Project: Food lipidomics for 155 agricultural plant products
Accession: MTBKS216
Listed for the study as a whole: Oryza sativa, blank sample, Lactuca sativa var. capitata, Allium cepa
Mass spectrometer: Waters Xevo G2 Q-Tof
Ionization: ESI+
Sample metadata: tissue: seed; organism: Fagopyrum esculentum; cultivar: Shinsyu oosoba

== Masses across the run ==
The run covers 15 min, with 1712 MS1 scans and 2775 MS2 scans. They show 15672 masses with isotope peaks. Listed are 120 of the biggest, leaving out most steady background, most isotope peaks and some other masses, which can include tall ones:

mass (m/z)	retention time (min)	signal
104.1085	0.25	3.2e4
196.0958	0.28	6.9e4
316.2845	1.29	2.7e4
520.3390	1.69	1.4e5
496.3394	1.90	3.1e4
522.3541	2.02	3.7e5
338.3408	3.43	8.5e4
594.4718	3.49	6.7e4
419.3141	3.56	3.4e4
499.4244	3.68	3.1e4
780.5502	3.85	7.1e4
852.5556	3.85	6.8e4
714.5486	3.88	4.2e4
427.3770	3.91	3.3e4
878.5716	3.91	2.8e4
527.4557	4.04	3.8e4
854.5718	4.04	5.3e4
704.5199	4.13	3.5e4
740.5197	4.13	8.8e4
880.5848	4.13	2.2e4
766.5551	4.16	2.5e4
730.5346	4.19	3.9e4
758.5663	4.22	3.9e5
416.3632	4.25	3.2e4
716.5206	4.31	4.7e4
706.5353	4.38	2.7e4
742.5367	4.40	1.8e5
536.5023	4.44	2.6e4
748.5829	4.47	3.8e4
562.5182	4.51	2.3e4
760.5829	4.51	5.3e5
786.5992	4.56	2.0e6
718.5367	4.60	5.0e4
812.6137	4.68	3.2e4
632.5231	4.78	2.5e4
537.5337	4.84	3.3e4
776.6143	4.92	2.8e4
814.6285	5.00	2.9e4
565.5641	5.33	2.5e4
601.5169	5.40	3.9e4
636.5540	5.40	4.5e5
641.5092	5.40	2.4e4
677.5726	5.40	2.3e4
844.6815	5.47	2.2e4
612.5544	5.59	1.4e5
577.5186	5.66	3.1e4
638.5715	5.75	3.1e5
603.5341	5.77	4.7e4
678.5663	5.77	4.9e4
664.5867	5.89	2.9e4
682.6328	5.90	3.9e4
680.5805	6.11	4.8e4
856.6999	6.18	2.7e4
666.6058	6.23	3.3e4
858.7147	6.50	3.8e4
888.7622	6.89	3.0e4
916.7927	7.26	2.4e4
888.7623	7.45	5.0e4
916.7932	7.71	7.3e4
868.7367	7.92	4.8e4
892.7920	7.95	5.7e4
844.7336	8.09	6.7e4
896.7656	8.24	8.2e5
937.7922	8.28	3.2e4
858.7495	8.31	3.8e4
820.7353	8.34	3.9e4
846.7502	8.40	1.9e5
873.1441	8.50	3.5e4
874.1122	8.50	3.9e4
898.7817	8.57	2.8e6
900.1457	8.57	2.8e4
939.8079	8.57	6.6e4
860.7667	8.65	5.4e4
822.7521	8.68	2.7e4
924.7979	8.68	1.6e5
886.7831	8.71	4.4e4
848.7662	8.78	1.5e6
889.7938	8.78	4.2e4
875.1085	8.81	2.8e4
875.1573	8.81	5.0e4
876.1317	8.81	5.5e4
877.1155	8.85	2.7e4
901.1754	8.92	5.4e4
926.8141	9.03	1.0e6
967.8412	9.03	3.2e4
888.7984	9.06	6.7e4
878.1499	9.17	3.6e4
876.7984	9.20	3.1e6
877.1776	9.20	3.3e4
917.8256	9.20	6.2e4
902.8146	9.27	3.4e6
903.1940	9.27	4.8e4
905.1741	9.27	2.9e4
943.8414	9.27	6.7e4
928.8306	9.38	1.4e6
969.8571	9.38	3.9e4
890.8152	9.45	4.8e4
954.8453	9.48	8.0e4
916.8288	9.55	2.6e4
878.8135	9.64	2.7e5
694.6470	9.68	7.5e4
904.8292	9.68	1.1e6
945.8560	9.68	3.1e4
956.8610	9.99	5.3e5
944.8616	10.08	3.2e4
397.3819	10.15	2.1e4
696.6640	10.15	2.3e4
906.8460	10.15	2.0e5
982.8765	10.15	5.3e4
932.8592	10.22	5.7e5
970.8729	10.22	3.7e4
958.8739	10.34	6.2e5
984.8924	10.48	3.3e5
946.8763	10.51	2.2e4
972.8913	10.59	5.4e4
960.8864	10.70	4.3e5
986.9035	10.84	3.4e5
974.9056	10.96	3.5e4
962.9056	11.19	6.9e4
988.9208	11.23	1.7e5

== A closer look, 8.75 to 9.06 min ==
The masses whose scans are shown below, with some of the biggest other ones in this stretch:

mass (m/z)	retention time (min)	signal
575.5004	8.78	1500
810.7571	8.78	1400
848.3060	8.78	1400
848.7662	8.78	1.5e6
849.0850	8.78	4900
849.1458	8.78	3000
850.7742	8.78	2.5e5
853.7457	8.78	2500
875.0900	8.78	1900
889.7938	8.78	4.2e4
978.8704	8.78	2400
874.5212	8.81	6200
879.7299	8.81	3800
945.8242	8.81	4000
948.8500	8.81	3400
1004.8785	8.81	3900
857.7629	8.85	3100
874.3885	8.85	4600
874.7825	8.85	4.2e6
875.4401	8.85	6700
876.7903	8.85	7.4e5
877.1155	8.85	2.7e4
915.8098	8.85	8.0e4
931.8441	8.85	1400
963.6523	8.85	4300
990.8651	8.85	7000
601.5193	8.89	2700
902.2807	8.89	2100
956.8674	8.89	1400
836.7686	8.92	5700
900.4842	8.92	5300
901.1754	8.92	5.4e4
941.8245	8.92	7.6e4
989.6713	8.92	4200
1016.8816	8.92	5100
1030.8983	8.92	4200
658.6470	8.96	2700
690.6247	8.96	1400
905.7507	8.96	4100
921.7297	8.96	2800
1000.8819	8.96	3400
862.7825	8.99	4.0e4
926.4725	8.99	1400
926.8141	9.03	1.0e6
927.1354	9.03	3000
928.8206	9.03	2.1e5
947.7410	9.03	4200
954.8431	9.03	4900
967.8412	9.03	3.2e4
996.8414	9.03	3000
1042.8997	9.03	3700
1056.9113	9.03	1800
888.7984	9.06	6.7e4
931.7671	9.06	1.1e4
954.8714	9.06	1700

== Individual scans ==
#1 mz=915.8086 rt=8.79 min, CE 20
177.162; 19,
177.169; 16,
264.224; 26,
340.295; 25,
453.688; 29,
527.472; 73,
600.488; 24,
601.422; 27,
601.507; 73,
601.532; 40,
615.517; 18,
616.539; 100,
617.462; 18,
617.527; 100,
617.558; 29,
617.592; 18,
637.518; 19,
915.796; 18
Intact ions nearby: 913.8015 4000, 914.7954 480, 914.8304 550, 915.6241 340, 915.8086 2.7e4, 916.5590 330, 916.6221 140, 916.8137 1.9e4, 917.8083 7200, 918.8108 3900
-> Ion formula C57H107N2O6+; adduct and structure open. Another ion of the same compound would help confirm this. Estimated probability 0.92.
Fragment ions:
637.518 C37H69N2O6+
617.527 C38H69N2O4+
617.462 C37H63NO6+•
601.532 C38H69N2O3+
601.507 C38H67NO4+•
600.488 C37H64N2O4+•
527.472 C35H61NO2+•

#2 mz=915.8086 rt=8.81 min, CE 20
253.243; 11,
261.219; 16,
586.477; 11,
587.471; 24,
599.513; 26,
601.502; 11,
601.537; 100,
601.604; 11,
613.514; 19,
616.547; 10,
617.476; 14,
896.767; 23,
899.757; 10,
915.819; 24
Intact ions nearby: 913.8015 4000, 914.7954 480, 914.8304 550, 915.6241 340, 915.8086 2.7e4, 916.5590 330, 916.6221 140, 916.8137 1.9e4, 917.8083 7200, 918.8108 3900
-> Ion formula C57H107N2O6+; adduct and structure open. Another ion of the same compound would help confirm this. Estimated probability 0.92.
Fragment ions:
915.819 C57H107N2O6+ (precursor)
617.476 C38H65O6+
613.514 C35H69N2O6+
601.604 C40H77N2O+
601.537 C36H73O6+
599.513 C38H67N2O3+
587.471 C37H63O5+
261.219 C13H29N2O3+

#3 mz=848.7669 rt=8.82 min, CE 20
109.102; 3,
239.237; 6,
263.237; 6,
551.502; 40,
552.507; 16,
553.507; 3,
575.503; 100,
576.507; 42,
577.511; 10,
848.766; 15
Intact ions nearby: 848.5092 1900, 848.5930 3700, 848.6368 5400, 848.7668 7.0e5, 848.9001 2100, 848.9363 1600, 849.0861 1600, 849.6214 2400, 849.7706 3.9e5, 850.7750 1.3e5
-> triacylglycerol; TG 50:2; C53H98O6; [M+NH4]+. Sum composition; the individual chains are not resolved.
Fragment ions:
848.766 C53H102NO6+ (precursor)
575.503 C37H67O4+
551.502 C35H67O4+
263.237 C18H31O+
239.237 C16H31O+

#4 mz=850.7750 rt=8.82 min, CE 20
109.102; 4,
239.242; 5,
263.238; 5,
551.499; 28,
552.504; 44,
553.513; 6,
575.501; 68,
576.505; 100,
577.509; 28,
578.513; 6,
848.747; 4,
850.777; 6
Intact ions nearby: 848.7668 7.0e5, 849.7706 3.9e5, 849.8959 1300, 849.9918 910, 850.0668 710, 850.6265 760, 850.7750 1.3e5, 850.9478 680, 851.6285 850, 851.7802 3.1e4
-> Ion formula C53H102NO6+; adduct and structure open. The selected precursor is its M+2 isotope peak.

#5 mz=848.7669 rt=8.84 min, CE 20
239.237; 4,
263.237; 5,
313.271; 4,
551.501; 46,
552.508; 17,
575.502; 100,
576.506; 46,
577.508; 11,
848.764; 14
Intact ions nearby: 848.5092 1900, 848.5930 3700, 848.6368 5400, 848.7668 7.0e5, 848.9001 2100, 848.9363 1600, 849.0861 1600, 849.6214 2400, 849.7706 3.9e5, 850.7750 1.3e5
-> Level 3: TG 50:2 | C53H98O6 | [M+NH4]+. Sum composition; the individual chains are not resolved.
Fragment ions:
848.764 C53H102NO6+ (precursor)
575.502 C37H67O4+
551.501 C35H67O4+
263.237 C18H31O+
239.237 C16H31O+

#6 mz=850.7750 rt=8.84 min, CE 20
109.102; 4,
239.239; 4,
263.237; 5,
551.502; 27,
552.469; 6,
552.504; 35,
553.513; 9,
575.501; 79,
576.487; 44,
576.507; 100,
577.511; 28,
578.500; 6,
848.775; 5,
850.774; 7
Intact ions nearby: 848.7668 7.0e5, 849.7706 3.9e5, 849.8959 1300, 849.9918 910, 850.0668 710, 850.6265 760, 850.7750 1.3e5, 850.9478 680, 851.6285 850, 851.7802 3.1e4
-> Ion formula C53H102NO6+; adduct and structure open. The selected precursor is its M+2 isotope peak.

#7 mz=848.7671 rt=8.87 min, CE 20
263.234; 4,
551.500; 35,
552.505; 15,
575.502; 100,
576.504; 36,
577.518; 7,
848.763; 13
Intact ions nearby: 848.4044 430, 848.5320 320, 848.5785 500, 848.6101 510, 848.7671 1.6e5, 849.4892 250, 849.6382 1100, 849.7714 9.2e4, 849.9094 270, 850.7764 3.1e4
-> [M+NH4]+ of TG 50:2, C53H98O6 (rule-based lipid annotation). Only the total of carbons and double bonds is known.
Fragment ions:
848.763 C53H102NO6+ (precursor)
577.518 C37H69O4+
575.502 C37H67O4+
551.500 C35H67O4+

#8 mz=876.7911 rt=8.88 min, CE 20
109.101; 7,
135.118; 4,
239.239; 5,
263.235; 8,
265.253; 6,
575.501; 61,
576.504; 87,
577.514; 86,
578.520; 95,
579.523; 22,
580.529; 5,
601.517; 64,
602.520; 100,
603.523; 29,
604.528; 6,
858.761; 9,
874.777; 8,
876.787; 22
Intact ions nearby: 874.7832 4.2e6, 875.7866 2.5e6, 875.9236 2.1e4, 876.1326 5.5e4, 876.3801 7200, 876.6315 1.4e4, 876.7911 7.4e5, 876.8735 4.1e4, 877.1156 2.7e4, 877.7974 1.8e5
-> Ion formula C55H104NO6+; adduct and structure open. The selected precursor is its M+2 isotope peak.

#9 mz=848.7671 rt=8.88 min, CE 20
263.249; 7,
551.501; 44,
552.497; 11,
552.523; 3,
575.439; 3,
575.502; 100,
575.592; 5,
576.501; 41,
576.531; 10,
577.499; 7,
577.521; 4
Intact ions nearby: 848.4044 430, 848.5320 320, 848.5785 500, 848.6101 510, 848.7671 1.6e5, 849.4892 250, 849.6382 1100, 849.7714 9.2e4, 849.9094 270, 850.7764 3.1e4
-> Ion formula C53H102NO6+; adduct and structure open. Estimated probability 0.99.
Fragment ions:
577.521 C37H69O4+
576.501 C36H66NO4+
575.502 C37H67O4+
552.497 C34H66NO4+
551.501 C35H67O4+

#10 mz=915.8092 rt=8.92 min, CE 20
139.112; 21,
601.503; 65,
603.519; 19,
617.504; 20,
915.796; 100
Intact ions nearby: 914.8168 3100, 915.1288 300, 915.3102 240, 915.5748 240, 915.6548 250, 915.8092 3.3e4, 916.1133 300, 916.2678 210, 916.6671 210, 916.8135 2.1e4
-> Ion formula C57H107N2O6+; adduct and structure open. Another ion of the same compound would help confirm this. Estimated probability 0.96.
Fragment ions:
617.504 C38H67NO5+•
603.519 C38H69NO4+•
601.503 C38H67NO4+•
139.112 C9H15O+

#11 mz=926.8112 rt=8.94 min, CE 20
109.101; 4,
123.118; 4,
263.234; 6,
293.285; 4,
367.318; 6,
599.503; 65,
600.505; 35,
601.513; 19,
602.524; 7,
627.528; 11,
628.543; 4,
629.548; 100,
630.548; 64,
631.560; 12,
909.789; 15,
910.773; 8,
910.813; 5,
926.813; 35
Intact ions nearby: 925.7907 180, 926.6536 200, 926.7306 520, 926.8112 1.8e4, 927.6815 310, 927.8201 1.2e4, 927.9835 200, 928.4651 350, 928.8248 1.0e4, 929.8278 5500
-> Ion formula C59H108NO6+; adduct and structure open. Estimated probability 1.00.
Fragment ions:
926.813 C59H108NO6+ (precursor)
909.789 C59H105O6+ loss of NH3
630.548 C40H72NO4+
629.548 C41H73O4+
599.503 C39H67O4+

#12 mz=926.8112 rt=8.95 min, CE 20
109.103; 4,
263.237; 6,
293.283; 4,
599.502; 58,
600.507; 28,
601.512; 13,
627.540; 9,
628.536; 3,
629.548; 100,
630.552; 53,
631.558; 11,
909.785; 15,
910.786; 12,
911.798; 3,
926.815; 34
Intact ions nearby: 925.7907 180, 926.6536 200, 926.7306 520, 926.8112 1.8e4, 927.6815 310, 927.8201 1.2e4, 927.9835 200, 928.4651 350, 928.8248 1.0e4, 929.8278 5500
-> triacylglycerol; TG 56:5; C59H104O6; [M+NH4]+.
Fragment ions:
926.815 C59H108NO6+ (precursor)
910.786 C58H104NO6+ loss of CH4
909.785 C59H105O6+ loss of NH3
629.548 C41H73O4+
599.502 C39H67O4+
263.237 C18H31O+

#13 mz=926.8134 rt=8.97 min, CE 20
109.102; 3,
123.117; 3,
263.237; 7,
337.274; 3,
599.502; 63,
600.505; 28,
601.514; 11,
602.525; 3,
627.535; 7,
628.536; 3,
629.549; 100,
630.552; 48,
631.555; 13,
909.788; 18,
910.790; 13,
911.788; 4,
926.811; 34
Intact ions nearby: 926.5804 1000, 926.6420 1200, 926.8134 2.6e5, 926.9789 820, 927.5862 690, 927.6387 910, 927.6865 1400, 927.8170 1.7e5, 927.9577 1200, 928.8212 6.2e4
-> [M+NH4]+ of TG 56:5, C59H104O6 (rule-based lipid annotation).
Fragment ions:
926.811 C59H108NO6+ (precursor)
910.790 C58H104NO6+ loss of CH4
909.788 C59H105O6+ loss of NH3
629.549 C41H73O4+
627.535 C41H71O4+
599.502 C39H67O4+
263.237 C18H31O+

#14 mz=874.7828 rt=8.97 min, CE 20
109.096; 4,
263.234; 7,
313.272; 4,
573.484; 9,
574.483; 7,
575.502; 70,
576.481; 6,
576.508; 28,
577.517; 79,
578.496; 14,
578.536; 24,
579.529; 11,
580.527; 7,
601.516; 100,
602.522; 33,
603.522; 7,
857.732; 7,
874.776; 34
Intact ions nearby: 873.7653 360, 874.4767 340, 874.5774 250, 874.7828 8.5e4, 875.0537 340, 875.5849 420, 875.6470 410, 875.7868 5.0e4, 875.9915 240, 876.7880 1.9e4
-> [M+NH4]+ of TG 52:3, C55H100O6 (rule-based lipid annotation). Only the total of carbons and double bonds is known.
Fragment ions:
874.776 C55H104NO6+ (precursor)
601.516 C39H69O4+
580.527 C36H70NO4+
577.517 C37H69O4+
576.508 C37H68O4+•
575.502 C37H67O4+
574.483 C36H64NO4+
573.484 C37H65O4+
313.272 C19H37O3+

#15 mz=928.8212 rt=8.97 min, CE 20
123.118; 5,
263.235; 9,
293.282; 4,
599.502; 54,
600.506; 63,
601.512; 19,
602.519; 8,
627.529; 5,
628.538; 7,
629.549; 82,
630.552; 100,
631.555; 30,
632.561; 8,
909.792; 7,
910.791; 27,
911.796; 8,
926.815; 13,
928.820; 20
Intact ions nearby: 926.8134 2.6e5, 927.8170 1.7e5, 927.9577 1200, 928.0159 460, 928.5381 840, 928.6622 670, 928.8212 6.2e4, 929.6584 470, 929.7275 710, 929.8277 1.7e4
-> Ion formula C59H108NO6+; adduct and structure open. The selected precursor is its M+2 isotope peak.

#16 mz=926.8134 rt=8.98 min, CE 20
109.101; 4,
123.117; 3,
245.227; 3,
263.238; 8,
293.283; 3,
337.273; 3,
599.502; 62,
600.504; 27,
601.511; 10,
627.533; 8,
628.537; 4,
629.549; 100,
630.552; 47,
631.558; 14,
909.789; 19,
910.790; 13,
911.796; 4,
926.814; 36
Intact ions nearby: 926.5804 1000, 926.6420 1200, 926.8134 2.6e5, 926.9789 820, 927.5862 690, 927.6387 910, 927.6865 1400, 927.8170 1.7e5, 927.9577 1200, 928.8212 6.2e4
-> Level 3: TG 56:5 | C59H104O6 | [M+NH4]+.
Fragment ions:
926.814 C59H108NO6+ (precursor)
910.790 C58H104NO6+ loss of CH4
909.789 C59H105O6+ loss of NH3
629.549 C41H73O4+
627.533 C41H71O4+
599.502 C39H67O4+
263.238 C18H31O+

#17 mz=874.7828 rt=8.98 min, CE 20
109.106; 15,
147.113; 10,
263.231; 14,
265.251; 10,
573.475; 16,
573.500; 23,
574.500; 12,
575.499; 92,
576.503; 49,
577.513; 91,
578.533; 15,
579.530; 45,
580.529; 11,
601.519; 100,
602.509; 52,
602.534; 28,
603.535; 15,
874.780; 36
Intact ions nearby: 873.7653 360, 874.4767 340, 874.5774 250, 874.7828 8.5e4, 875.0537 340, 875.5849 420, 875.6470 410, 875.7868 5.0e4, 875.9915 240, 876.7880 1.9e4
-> Ion formula C55H104NO6+; adduct and structure open. A better scan would help confirm this.

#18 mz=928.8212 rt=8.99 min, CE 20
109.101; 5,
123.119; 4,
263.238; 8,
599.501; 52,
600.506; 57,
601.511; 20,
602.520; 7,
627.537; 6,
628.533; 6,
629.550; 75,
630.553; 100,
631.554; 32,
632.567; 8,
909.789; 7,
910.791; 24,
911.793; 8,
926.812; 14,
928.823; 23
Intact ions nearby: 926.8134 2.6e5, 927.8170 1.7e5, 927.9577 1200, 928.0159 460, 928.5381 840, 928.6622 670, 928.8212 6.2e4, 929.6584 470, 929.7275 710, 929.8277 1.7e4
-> Ion formula C59H108NO6+; adduct and structure open. The selected precursor is its M+2 isotope peak.

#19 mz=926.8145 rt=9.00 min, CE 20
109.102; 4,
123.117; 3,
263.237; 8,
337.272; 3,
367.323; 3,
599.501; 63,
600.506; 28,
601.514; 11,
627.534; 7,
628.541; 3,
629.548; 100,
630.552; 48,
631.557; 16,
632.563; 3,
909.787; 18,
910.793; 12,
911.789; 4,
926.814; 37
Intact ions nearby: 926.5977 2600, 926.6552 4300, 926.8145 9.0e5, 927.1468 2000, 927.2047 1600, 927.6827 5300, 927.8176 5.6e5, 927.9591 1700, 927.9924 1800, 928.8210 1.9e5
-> triacylglycerol; TG 56:5; C59H104O6; [M+NH4]+. Sum composition; the individual chains are not resolved.
Fragment ions:
926.814 C59H108NO6+ (precursor)
910.793 C59H106O6+•
909.787 C59H105O6+ loss of NH3
629.548 C41H73O4+
627.534 C41H71O4+
599.501 C39H67O4+
263.237 C18H31O+

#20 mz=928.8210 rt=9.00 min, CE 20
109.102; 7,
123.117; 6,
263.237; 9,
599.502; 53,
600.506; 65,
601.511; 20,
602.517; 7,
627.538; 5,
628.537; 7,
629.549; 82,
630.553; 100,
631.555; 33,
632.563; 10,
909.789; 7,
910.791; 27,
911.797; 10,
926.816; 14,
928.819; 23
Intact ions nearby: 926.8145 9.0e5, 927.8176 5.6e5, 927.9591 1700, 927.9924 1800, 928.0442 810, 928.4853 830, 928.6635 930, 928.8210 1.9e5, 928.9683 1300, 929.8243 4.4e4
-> Ion formula C59H108NO6+; adduct and structure open. The selected precursor is its M+2 isotope peak.

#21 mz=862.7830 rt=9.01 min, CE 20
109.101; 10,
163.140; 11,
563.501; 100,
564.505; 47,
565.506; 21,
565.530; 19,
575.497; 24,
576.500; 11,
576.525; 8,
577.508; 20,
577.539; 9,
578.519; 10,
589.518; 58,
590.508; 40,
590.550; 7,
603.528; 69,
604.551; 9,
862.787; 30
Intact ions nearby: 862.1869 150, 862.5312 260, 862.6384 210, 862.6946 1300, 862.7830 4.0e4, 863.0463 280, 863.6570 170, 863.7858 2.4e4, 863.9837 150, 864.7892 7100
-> Ion formula C54H104NO6+; adduct and structure open. A better scan would help confirm this.

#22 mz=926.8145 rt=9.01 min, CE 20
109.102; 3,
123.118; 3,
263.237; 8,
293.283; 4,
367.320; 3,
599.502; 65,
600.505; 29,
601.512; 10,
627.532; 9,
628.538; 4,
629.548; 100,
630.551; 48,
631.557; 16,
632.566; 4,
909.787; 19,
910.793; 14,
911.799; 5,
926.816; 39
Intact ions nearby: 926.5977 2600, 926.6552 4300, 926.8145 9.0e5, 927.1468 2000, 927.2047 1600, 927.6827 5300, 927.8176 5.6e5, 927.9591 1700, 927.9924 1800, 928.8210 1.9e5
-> Lipid: TG 56:5 (C59H104O6, [M+NH4]+). Only the total of carbons and double bonds is known.
Fragment ions:
926.816 C59H108NO6+ (precursor)
910.793 C59H106O6+•
909.787 C59H105O6+ loss of NH3
631.557 C40H73NO4+•
629.548 C41H73O4+
627.532 C41H71O4+
599.502 C39H67O4+
263.237 C18H31O+

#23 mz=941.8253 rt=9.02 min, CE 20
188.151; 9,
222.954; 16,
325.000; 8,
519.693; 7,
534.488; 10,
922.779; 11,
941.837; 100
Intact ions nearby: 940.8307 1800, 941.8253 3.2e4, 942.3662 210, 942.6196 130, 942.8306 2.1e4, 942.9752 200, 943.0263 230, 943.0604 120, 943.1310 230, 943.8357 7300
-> Ion formula probably C59H109N2O6+. Another ion of the same compound would help confirm this.

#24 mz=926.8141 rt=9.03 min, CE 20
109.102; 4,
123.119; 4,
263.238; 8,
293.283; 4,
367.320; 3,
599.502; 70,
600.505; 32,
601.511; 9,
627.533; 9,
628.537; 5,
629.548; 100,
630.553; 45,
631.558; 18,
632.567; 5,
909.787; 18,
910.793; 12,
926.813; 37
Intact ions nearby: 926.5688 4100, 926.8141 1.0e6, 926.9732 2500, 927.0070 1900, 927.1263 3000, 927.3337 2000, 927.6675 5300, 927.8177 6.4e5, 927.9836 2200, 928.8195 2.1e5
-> Level 3: TG 56:5 | C59H104O6 | [M+NH4]+.
Fragment ions:
926.813 C59H108NO6+ (precursor)
910.793 C59H106O6+•
909.787 C59H105O6+ loss of NH3
629.548 C41H73O4+
627.533 C41H71O4+
599.502 C39H67O4+
293.283 C20H37O+
263.238 C18H31O+

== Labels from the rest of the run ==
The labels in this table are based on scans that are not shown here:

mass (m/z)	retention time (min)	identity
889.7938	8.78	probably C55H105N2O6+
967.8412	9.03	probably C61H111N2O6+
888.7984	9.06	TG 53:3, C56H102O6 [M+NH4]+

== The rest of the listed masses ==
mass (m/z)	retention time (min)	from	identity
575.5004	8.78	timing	probably an in-source fragment of the molecule that gives 848.7662 (TG 50:2)
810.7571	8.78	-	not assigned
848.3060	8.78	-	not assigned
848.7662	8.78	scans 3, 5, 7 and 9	TG 50:2, C53H98O6 [M+NH4]+
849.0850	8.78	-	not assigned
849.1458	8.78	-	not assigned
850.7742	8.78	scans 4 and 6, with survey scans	probably an isotope peak of 848.7662
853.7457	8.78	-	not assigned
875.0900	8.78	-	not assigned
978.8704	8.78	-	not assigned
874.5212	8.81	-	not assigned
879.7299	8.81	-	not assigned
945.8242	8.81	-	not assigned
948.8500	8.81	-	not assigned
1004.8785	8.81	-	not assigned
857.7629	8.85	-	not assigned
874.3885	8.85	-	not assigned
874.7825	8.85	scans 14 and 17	TG 52:3, C55H100O6 [M+NH4]+
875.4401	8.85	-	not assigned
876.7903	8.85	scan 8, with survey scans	probably an isotope peak of 874.7825
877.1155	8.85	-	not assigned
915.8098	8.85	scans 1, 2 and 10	probably C57H107N2O6+
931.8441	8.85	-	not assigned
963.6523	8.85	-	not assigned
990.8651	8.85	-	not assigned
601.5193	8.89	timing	probably an in-source fragment of the molecule that gives 874.7825 (TG 52:3)
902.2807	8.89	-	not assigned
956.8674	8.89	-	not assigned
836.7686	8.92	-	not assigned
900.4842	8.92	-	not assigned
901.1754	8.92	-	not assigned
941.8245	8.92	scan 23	tentatively C59H109N2O6+
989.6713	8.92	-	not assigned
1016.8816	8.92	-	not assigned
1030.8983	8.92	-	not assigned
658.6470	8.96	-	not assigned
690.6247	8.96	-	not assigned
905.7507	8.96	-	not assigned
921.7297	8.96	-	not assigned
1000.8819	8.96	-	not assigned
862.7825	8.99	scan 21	probably C54H104NO6+
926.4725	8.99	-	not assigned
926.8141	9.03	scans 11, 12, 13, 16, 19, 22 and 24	TG 56:5, C59H104O6 [M+NH4]+
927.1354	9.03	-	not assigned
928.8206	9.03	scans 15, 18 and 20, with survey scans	probably an isotope peak of 926.8141
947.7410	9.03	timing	probably [M+K]+ of the molecule that gives 926.8141 (TG 56:5)
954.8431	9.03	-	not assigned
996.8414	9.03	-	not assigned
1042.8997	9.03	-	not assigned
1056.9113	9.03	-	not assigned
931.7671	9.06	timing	probably [M+Na]+ of the molecule that gives 926.8141 (TG 56:5)
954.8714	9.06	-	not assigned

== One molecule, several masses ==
- At 8.78 min, 2 masses probably come from one molecule, TG 50:2 (C53H98O6): 848.7662 [M+NH4]+ and 575.5004 fragment.
- At 8.85 min, 2 masses probably come from one molecule, TG 52:3 (C55H100O6): 874.7825 [M+NH4]+ and 601.5193 fragment.
- At 9.03 min, 3 masses probably come from one molecule, TG 56:5 (C59H104O6): 926.8141 [M+NH4]+, 931.7671 [M+Na]+ and 947.7410 [M+K]+.